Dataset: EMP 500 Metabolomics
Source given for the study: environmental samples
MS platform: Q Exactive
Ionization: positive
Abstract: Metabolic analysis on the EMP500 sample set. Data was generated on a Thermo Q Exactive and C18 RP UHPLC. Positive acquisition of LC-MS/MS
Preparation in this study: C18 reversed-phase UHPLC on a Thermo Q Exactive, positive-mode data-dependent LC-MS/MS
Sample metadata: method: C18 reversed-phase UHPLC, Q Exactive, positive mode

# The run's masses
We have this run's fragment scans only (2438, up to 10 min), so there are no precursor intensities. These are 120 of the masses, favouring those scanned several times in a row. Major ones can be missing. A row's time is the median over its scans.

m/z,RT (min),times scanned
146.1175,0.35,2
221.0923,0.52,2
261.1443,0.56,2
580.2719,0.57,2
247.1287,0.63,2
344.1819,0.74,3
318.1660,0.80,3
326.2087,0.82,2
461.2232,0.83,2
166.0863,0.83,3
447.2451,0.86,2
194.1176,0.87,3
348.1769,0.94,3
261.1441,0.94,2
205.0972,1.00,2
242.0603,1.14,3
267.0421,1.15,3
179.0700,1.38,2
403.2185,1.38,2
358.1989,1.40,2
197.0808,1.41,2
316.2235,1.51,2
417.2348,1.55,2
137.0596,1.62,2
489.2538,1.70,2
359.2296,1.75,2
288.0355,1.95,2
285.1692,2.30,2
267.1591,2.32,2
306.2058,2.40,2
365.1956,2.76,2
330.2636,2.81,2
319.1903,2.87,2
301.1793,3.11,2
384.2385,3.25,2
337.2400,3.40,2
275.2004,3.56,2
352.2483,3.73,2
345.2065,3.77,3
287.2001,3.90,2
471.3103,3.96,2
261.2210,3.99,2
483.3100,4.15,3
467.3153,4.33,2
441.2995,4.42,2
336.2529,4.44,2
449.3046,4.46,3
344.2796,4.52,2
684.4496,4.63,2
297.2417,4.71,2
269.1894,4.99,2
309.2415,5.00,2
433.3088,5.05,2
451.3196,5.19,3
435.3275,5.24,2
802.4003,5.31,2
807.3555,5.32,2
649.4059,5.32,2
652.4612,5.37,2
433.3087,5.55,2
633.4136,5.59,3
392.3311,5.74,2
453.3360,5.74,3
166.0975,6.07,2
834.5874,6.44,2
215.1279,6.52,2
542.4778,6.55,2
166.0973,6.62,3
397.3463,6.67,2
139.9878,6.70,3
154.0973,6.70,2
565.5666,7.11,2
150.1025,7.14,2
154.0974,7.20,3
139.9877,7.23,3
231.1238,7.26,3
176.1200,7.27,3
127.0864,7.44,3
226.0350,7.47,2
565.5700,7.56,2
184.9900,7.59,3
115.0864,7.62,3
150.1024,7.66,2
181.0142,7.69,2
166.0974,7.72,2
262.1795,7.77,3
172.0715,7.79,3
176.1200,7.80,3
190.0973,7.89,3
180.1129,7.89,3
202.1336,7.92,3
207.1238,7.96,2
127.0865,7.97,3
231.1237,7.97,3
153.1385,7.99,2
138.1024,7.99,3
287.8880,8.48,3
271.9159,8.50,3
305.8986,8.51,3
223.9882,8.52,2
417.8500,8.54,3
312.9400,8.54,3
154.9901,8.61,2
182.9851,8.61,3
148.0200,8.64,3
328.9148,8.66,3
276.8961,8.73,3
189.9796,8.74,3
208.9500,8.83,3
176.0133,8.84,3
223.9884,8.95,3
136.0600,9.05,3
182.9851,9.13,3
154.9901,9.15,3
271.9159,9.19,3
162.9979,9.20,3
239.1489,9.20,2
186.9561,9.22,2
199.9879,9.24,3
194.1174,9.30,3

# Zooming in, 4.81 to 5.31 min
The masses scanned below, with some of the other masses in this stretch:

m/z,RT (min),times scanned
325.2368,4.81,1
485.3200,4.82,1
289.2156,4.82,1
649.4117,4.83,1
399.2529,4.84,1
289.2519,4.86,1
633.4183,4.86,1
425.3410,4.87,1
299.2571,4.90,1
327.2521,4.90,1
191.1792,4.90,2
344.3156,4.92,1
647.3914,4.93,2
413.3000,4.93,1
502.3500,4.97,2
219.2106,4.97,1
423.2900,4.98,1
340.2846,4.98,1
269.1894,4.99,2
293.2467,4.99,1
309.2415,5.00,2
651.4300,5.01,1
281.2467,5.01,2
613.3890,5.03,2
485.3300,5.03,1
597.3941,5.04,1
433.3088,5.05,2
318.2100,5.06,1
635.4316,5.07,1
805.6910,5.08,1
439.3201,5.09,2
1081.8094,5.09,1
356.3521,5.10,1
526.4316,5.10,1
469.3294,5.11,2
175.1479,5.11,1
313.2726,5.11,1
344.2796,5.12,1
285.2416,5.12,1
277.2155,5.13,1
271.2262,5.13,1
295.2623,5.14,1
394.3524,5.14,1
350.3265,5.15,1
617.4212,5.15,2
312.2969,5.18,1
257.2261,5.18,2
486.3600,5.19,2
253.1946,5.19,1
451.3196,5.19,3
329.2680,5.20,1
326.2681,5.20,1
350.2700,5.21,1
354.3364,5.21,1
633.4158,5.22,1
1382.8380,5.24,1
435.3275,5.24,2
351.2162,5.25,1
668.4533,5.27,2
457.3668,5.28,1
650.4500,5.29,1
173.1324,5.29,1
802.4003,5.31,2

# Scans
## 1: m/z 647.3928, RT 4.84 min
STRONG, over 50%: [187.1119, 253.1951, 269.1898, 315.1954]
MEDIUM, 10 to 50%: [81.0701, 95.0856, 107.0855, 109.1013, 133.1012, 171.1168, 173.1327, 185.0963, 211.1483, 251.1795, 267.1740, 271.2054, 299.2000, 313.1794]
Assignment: Best ion formula, uncertain: C40H55O7+. Another ion of the same compound would help confirm this.
Assigned peaks: 315.1954 C20H27O3+; 313.1794 C20H25O3+; 299.2000 C20H27O2+; 271.2054 C19H27O+; 269.1898 C19H25O+; 267.1740 C19H23O+; 253.1951 C19H25+; 251.1795 C19H23+; 211.1483 C16H19+; 187.1119 C13H15O+; 185.0963 C13H13O+; 173.1327 C13H17+; 171.1168 C13H15+; 109.1013 C8H13+; 107.0855 C8H11+; 95.0856 C7H11+; 81.0701 C6H9+

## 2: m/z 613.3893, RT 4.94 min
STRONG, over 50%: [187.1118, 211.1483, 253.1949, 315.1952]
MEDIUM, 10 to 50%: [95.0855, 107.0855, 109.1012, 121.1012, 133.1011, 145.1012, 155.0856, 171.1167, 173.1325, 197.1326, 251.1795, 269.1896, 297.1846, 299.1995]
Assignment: Low-mass fragments fit 173.1325 C13H17+, 171.1167 C13H15+, 155.0856 C12H11+, 109.1012 C8H13+, 107.0855 C8H11+, 95.0855 C7H11+. Formula candidates: C40H53O5+ 0.46; C28H57N2O12+ 0.10. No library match.

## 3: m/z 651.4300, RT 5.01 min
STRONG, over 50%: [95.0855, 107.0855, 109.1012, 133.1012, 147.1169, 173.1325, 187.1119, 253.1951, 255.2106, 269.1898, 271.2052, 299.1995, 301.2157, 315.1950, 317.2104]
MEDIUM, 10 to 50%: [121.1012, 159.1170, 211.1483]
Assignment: Formula candidates: C33H63O12+ 0.50. Top candidate: [M+H]+ of C33H62O12. If C33H63O12+: assigned product ions: 317.2104 C20H29O3+, 315.1950 C20H27O3+, 301.2157 C20H29O2+, 299.1995 C20H27O2+, 271.2052 C19H27O+, 269.1898 C19H25O+, 255.2106 C19H27+, 253.1951 C19H25+, 211.1483 C16H19+, 187.1119 C13H15O+, 173.1325 C13H17+, 109.1012 C8H13+, 107.0855 C8H11+, 95.0855 C7H11+. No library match.

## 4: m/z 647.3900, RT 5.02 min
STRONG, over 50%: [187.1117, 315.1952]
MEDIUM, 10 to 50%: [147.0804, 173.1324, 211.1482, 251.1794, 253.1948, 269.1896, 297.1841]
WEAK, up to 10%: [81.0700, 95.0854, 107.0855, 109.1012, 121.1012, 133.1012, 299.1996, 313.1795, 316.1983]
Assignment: Low-mass fragments fit 173.1324 C13H17+, 109.1012 C8H13+, 107.0855 C8H11+, 95.0854 C7H11+, 81.0700 C6H9+. Formula candidates: C40H55O7+ 0.15; C35H55N2O9+ 0.13. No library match.

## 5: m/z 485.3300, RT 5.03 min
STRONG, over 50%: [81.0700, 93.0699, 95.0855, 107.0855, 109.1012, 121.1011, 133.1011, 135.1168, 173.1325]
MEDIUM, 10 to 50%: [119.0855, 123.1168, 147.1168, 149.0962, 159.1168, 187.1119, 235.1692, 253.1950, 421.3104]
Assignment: Low-mass fragments fit 173.1325 C13H17+, 123.1168 C9H15+, 119.0855 C9H11+, 109.1012 C8H13+, 107.0855 C8H11+, 95.0855 C7H11+, 93.0699 C7H9+, 81.0700 C6H9+. No formula scored well. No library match.

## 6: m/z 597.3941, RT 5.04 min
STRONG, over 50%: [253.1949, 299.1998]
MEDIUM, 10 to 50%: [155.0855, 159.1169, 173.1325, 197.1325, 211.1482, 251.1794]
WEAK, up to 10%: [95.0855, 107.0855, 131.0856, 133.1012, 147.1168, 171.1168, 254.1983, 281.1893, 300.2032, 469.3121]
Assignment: Ion formula C40H53O4+; adduct and structure open. Likely class: Prenol lipids. This scan alone may not settle the call.
Assigned peaks: 469.3121 C33H41O2+ (C7H12O2 lost); 299.1998 C20H27O2+; 281.1893 C20H25O+; 253.1949 C19H25+; 251.1794 C19H23+; 211.1482 C16H19+; 197.1325 C15H17+; 173.1325 C13H17+; 171.1168 C13H15+; 155.0855 C12H11+; 131.0856 C10H11+; 107.0855 C8H11+; 95.0855 C7H11+

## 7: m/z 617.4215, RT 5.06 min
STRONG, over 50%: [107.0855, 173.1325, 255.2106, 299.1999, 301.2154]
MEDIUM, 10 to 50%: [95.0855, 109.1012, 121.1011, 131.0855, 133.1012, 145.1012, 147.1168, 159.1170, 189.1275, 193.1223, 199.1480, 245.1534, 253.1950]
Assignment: Low-mass fragments fit 173.1325 C13H17+, 131.0855 C10H11+, 109.1012 C8H13+, 107.0855 C8H11+, 95.0855 C7H11+. Formula candidates: C40H57O5+ 0.22. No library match.

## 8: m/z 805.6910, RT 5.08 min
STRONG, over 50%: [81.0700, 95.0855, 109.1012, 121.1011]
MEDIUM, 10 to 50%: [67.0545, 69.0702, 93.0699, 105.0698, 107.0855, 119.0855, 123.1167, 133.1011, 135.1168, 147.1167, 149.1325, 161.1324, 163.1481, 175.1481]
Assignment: Low-mass fragments fit 163.1481 C12H19+, 161.1324 C12H17+, 149.1325 C11H17+, 123.1167 C9H15+, 119.0855 C9H11+, 109.1012 C8H13+, 107.0855 C8H11+, 105.0698 C8H9+, 95.0855 C7H11+, 93.0699 C7H9+, 81.0700 C6H9+, 69.0702 C5H9+, 67.0545 C5H7+. No formula scored well. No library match.

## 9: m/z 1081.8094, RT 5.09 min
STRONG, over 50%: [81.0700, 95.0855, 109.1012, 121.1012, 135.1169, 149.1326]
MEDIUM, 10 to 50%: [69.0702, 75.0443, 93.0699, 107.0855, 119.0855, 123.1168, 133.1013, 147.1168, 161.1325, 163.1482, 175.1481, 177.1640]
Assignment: Low-mass fragments fit 163.1482 C12H19+, 161.1325 C12H17+, 149.1326 C11H17+, 123.1168 C9H15+, 119.0855 C9H11+, 109.1012 C8H13+, 107.0855 C8H11+, 95.0855 C7H11+, 93.0699 C7H9+, 81.0700 C6H9+, 75.0443 C3H7O2+, 69.0702 C5H9+. No formula scored well. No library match.

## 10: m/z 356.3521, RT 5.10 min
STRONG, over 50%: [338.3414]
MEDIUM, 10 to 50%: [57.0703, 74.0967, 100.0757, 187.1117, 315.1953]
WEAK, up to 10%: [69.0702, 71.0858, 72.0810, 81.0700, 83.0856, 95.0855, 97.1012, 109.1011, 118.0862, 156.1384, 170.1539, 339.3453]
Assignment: C22H46NO2+; most likely C22H45NO2 as [M+H]+. No structure assigned.
Assigned peaks: 338.3414 C22H44NO+ (H2O lost); 118.0862 C5H12NO2+; 100.0757 C5H10NO+; 95.0855 C7H11+; 81.0700 C6H9+; 74.0967 C4H12N+; 72.0810 C4H10N+; 69.0702 C5H9+; 57.0703 C4H9+
Candidates for C22H45NO2 [M+H]+, with the chance of each: CCCCCCCCCCCCCCCC(O)CC(=O)NCC(C)C (in silico) (6%); N-butyl-12-hydroxyoctadecanamide, CCCCCCC(O)CCCCCCCCCCC(=O)NCCCC (3%); CCCCCCC(O)CCCCCCCCCCC(=O)NCC(C)C (in silico) (3%); none of these (88%)

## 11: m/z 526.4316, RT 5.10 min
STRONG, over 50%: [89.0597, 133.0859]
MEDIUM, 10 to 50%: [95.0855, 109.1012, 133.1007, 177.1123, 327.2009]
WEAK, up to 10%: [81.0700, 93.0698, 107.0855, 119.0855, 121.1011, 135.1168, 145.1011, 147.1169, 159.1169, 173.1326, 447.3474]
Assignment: C27H60NO8+; most likely C27H56O8 as [M+NH4]+. No structure assigned. Likely class: Organooxygen compounds.
Assigned peaks: 327.2009 C14H31O8+ (C13H29N lost); 173.1326 C13H17+; 119.0855 C9H11+; 109.1012 C8H13+; 107.0855 C8H11+; 95.0855 C7H11+; 93.0698 C7H9+; 81.0700 C6H9+
Candidates for C27H56O8 [M+NH4]+, with the chance of each: CCCCCCCCCCCCCOCCOCCOCCOCCOCCOCCOCCO (19%); CCCCCCCCCCCC(C)OCCOCCOCCOCCOCCOCCOCCO (in silico) (10%); none of these (71%)

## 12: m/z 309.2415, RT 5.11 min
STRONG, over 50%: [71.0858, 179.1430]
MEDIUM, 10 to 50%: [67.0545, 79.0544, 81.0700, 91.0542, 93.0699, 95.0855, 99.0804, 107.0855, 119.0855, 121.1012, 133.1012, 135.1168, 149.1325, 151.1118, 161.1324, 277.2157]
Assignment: Ion formula C19H33O3+; adduct and structure open. Likely class: Fatty Acyls.
Assigned peaks: 277.2157 C18H29O2+ (CH4O lost); 179.1430 C12H19O+ (C7H14O2 lost); 161.1324 C12H17+ (C7H16O3 lost); 151.1118 C10H15O+ (C9H18O2 lost); 149.1325 C11H17+ (C8H16O3 lost); 119.0855 C9H11+ (C10H22O3 lost); 107.0855 C8H11+; 99.0804 C6H11O+; 95.0855 C7H11+; 93.0699 C7H9+; 91.0542 C7H7+; 81.0700 C6H9+; 79.0544 C6H7+; 71.0858 C5H11+; 67.0545 C5H7+

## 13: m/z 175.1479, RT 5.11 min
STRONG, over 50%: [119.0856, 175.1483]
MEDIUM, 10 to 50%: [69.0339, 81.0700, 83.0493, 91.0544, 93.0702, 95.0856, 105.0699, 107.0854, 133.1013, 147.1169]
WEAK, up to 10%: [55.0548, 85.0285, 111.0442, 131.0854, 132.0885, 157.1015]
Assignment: Ion formula C13H19+; adduct and structure open.
Assigned peaks: 175.1483 precursor; 131.0854 C10H11+ (C3H8 lost); 119.0856 C9H11+ (C4H8 lost); 107.0854 C8H11+ (C5H8 lost); 105.0699 C8H9+ (C5H10 lost); 95.0856 C7H11+ (C6H8 lost); 93.0702 C7H9+ (C6H10 lost); 91.0544 C7H7+ (C6H12 lost); 81.0700 C6H9+ (C7H10 lost); 55.0548 C4H7+ (C9H12 lost)
Candidates for C13H20O [M+H-H2O]+, with the chance of each: 2,5,5-trimethyl-1,3,6,7-tetrahydronaphthalen-2-ol, CC1(O)CC=C2C(=CCCC2(C)C)C1 (12%); CC1=CC2=CC(O)CC(C)(C)C2CC1 (in silico) (3%); none of these (85%)

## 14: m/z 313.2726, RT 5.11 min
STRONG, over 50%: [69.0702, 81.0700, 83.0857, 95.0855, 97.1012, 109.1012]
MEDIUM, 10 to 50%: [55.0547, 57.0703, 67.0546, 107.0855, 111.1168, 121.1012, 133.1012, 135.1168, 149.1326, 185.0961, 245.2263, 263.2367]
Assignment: Ion formula C19H37O3+; adduct and structure open. Likely class: Fatty Acyls.
Assigned peaks: 263.2367 C18H31O+; 245.2263 C18H29+; 149.1326 C11H17+; 111.1168 C8H15+; 109.1012 C8H13+; 107.0855 C8H11+; 97.1012 C7H13+; 95.0855 C7H11+; 83.0857 C6H11+; 81.0700 C6H9+; 69.0702 C5H9+; 67.0546 C5H7+; 57.0703 C4H9+; 55.0547 C4H7+

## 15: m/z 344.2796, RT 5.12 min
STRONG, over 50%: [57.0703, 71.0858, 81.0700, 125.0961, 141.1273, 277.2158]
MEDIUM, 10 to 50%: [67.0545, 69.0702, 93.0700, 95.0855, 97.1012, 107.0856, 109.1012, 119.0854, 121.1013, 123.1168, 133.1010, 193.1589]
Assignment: Ion formula C19H38NO4+; adduct and structure open.
Assigned peaks: 277.2158 C18H29O2+; 141.1273 C9H17O+; 125.0961 C8H13O+; 123.1168 C9H15+; 119.0854 C9H11+; 109.1012 C8H13+; 107.0856 C8H11+; 97.1012 C7H13+; 95.0855 C7H11+; 93.0700 C7H9+; 81.0700 C6H9+; 71.0858 C5H11+; 69.0702 C5H9+; 67.0545 C5H7+; 57.0703 C4H9+

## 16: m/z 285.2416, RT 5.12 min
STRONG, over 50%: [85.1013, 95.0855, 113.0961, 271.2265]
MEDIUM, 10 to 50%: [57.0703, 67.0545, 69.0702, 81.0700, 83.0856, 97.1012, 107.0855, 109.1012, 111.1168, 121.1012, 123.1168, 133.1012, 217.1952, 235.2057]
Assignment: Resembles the [M+H]+ spectrum of Methyl 12-hydroxyoctadecanoate (CCCCCCC(O)CCCCCCCCCCC(=O)OC, m/z 315.2894); the precursor differs by -C2H6. So [M+H]+ of C17H32O3. Treat the relationship as a lead only.
Assigned peaks: 235.2057 C16H27O+; 217.1952 C16H25+; 123.1168 C9H15+ (C8H18O3 lost); 111.1168 C8H15+ (C9H18O3 lost); 109.1012 C8H13+ (C9H20O3 lost); 107.0855 C8H11+; 97.1012 C7H13+ (C10H20O3 lost); 95.0855 C7H11+ (C10H22O3 lost); 85.1013 C6H13+; 83.0856 C6H11+; 81.0700 C6H9+; 69.0702 C5H9+; 67.0545 C5H7+; 57.0703 C4H9+

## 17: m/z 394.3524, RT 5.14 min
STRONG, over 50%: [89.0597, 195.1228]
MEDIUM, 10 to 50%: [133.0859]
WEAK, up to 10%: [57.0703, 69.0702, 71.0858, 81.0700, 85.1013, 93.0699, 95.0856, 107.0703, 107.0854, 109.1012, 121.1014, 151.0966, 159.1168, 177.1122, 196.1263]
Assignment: C21H48NO5+; most likely C21H44O5 as [M+NH4]+. No structure assigned. Likely class: Organooxygen compounds.
Assigned peaks: 195.1228 C8H19O5+ (C13H29N lost); 151.0966 C6H15O4+; 109.1012 C8H13+; 107.0703 C4H11O3+; 95.0856 C7H11+; 81.0700 C6H9+; 71.0858 C5H11+; 69.0702 C5H9+; 57.0703 C4H9+
Candidates for C21H44O5 [M+NH4]+, with the chance of each: 2-[2-[2-(2-tridecoxyethoxy)ethoxy]ethoxy]ethanol, CCCCCCCCCCCCCOCCOCCOCCOCCO (13%); 2-[2-[2-(2-tridecan-7-yloxyethoxy)ethoxy]ethoxy]ethanol, CCCCCCC(CCCCCC)OCCOCCOCCOCCO (6%); CCCCCCCCCCCC(C)OCCOCCOCCOCCO (in silico) (4%); none of these (77%)

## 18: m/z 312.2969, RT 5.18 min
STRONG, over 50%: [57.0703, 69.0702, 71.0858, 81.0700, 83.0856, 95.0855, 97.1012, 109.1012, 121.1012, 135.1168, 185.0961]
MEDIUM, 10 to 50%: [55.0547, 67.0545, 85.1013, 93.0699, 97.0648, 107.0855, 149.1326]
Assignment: Low-mass fragments fit 109.1012 C8H13+, 107.0855 C8H11+, 97.1012 C7H13+, 95.0855 C7H11+, 93.0699 C7H9+, 85.1013 C6H13+, 83.0856 C6H11+, 81.0700 C6H9+, 71.0858 C5H11+, 69.0702 C5H9+, 67.0545 C5H7+, 57.0703 C4H9+, 55.0547 C4H7+. No formula scored well. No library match.

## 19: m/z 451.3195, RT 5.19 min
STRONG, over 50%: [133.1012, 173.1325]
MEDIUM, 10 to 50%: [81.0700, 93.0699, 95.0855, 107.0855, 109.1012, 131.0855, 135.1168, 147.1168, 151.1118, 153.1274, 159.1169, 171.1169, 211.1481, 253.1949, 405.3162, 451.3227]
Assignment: Ion formula C30H43O3+; adduct and structure open.
Assigned peaks: 451.3227 precursor; 405.3162 C29H41O+ (CH2O2 lost); 253.1949 C19H25+ (C11H18O3 lost); 211.1481 C16H19+; 173.1325 C13H17+; 171.1169 C13H15+; 153.1274 C10H17O+; 151.1118 C10H15O+; 131.0855 C10H11+; 109.1012 C8H13+; 107.0855 C8H11+; 95.0855 C7H11+; 93.0699 C7H9+; 81.0700 C6H9+

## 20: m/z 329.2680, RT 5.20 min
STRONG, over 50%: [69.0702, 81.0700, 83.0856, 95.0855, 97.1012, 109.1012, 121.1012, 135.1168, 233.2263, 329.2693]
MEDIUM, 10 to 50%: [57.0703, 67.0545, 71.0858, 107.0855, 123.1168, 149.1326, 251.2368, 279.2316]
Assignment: C19H37O4+; most likely C19H36O4 as [M+H]+. No structure assigned.
Assigned peaks: 329.2693 precursor; 279.2316 C18H31O2+; 251.2368 C17H31O+ (C2H6O3 lost); 233.2263 C17H29+; 149.1326 C11H17+; 123.1168 C9H15+; 109.1012 C8H13+; 107.0855 C8H11+; 97.1012 C7H13+; 95.0855 C7H11+; 83.0856 C6H11+; 81.0700 C6H9+; 71.0858 C5H11+; 69.0702 C5H9+; 67.0545 C5H7+; 57.0703 C4H9+
Candidates for C19H36O4 [M+H]+, with the chance of each: Nonadecandioic acid, O=C(O)CCCCCCCCCCCCCCCCCC(=O)O (24%); 18-methoxy-18-oxooctadecanoic acid, COC(=O)CCCCCCCCCCCCCCCCC(=O)O (7%); none of these (69%)

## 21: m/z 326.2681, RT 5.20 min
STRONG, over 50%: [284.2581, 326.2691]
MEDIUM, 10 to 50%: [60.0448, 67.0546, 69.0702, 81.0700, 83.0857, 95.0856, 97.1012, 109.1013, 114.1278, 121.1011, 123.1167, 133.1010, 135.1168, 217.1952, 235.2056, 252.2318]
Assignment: Ion formula C19H36NO3+; adduct and structure open.
Assigned peaks: 326.2691 precursor; 284.2581 C17H34NO2+ (C2H2O lost); 252.2318 C16H30NO+ (C3H6O2 lost); 235.2056 C16H27O+ (C3H9NO2 lost); 217.1952 C16H25+; 123.1167 C9H15+; 114.1278 C7H16N+; 109.1013 C8H13+; 97.1012 C7H13+; 95.0856 C7H11+; 83.0857 C6H11+; 81.0700 C6H9+; 69.0702 C5H9+; 67.0546 C5H7+; 60.0448 C2H6NO+

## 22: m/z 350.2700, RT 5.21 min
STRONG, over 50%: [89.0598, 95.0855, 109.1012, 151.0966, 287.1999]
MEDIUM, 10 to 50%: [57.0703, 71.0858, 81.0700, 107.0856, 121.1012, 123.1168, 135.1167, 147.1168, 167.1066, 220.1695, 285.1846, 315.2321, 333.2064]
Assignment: Best ion formula, uncertain: C21H36NO3+. This scan alone may not settle the call.
Assigned peaks: 315.2321 C21H31O2+ (H2O + NH3 lost); 287.1999 C19H27O2+; 220.1695 C14H22NO+ (C7H14O2 lost); 167.1066 C10H15O2+ (C11H21NO lost); 123.1168 C9H15+; 109.1012 C8H13+; 107.0856 C8H11+; 95.0855 C7H11+; 81.0700 C6H9+; 71.0858 C5H11+; 57.0703 C4H9+

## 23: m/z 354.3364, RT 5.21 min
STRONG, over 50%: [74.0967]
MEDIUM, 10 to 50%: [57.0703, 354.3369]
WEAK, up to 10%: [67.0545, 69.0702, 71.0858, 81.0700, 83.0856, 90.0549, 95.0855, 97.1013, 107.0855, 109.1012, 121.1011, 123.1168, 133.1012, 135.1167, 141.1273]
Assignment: C22H44NO2+; most likely C22H43NO2 as [M+H]+. No structure assigned.
Assigned peaks: 354.3369 precursor; 141.1273 C9H17O+; 109.1012 C8H13+; 97.1013 C7H13+; 95.0855 C7H11+; 83.0856 C6H11+; 81.0700 C6H9+; 74.0967 C4H12N+; 71.0858 C5H11+; 69.0702 C5H9+; 57.0703 C4H9+

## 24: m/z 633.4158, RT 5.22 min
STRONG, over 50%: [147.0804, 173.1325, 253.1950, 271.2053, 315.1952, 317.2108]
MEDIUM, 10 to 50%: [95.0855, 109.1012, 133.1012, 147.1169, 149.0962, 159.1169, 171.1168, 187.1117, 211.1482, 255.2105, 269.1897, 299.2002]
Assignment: Best ion formula, uncertain: C40H57O6+.
Assigned peaks: 317.2108 C20H29O3+; 315.1952 C20H27O3+; 299.2002 C20H27O2+; 271.2053 C19H27O+; 269.1897 C19H25O+; 255.2105 C19H27+; 253.1950 C19H25+; 211.1482 C16H19+; 187.1117 C13H15O+; 173.1325 C13H17+; 171.1168 C13H15+; 149.0962 C10H13O+; 147.0804 C10H11O+; 109.1012 C8H13+; 95.0855 C7H11+

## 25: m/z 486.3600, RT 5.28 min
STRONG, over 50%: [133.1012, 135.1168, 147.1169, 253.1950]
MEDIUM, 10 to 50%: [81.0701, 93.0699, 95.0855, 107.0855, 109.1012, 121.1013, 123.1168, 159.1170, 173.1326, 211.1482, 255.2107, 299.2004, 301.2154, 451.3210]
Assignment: Best ion formula, uncertain: C30H48NO4+. Another ion of the same compound would help confirm this.
Assigned peaks: 451.3210 C30H43O3+ (H2O + NH3 lost); 301.2154 C20H29O2+ (C10H19NO2 lost); 299.2004 C20H27O2+ (C10H21NO2 lost); 255.2107 C19H27+; 253.1950 C19H25+; 211.1482 C16H19+; 173.1326 C13H17+; 123.1168 C9H15+; 109.1012 C8H13+; 107.0855 C8H11+; 95.0855 C7H11+; 93.0699 C7H9+; 81.0701 C6H9+

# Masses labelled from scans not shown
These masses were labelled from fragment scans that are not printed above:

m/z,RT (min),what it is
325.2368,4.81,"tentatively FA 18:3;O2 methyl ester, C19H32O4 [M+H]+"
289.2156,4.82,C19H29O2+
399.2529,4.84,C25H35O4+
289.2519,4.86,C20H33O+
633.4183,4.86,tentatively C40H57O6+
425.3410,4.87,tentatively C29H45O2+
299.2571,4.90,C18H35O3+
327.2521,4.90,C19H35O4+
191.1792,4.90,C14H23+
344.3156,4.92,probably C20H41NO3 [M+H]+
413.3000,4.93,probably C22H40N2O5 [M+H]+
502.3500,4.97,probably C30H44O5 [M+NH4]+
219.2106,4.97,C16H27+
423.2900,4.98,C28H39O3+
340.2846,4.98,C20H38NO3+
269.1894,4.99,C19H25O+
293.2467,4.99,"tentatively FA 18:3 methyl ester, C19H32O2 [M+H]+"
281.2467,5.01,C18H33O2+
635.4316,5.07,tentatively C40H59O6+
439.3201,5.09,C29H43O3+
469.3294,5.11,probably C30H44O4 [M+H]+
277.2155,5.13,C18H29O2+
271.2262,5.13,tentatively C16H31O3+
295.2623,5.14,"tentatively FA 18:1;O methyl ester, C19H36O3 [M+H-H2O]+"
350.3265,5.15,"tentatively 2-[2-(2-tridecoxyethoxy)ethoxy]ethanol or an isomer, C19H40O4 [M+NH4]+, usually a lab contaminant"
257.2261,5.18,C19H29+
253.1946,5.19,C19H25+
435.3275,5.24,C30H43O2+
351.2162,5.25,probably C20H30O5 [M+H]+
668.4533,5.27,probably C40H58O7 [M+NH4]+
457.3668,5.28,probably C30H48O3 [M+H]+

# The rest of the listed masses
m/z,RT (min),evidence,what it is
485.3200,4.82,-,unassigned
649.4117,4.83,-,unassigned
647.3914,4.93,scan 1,tentatively C40H55O7+
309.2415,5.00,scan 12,C19H33O3+
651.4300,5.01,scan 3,unassigned
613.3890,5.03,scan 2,unassigned
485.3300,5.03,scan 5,unassigned
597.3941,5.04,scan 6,probably C40H53O4+
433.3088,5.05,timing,probably [M+H-2H2O]+ of the molecule that gives 469.3294 (C30H44O4)
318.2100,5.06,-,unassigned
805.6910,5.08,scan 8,unassigned
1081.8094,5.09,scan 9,unassigned
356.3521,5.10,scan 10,probably C22H45NO2 [M+H]+
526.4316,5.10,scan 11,probably C27H56O8 [M+NH4]+
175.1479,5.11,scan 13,C13H19+
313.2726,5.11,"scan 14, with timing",probably [M+H]+ of the molecule that gives 295.2623 (tentatively FA 18:1;O methyl ester)
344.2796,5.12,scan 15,C19H38NO4+
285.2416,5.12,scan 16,probably C17H32O3 [M+H]+
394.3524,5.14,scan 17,probably C21H44O5 [M+NH4]+
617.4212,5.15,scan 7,unassigned
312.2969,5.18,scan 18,unassigned
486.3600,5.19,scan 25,tentatively C30H48NO4+
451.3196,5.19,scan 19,C30H43O3+
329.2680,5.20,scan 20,probably C19H36O4 [M+H]+
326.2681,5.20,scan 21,C19H36NO3+
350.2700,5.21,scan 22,tentatively C21H36NO3+
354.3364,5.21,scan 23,probably C22H43NO2 [M+H]+
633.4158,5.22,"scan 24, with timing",probably [M+H-H2O]+ of the molecule that gives 668.4533 (C40H58O7)
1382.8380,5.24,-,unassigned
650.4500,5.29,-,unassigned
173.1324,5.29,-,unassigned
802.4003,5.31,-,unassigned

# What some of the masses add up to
- At 5.11 min, 2 masses probably come from one molecule, C30H44O4: 469.3294 [M+H]+ and 433.3088 [M+H-2H2O]+.
- At 5.14 min, 2 masses probably come from one molecule, tentatively FA 18:1;O methyl ester (C19H36O3): 295.2623 [M+H-H2O]+ and 313.2726 [M+H]+.
- At 5.27 min, 2 masses probably come from one molecule, C40H58O7: 668.4533 [M+NH4]+ and 633.4158 [M+H-H2O]+.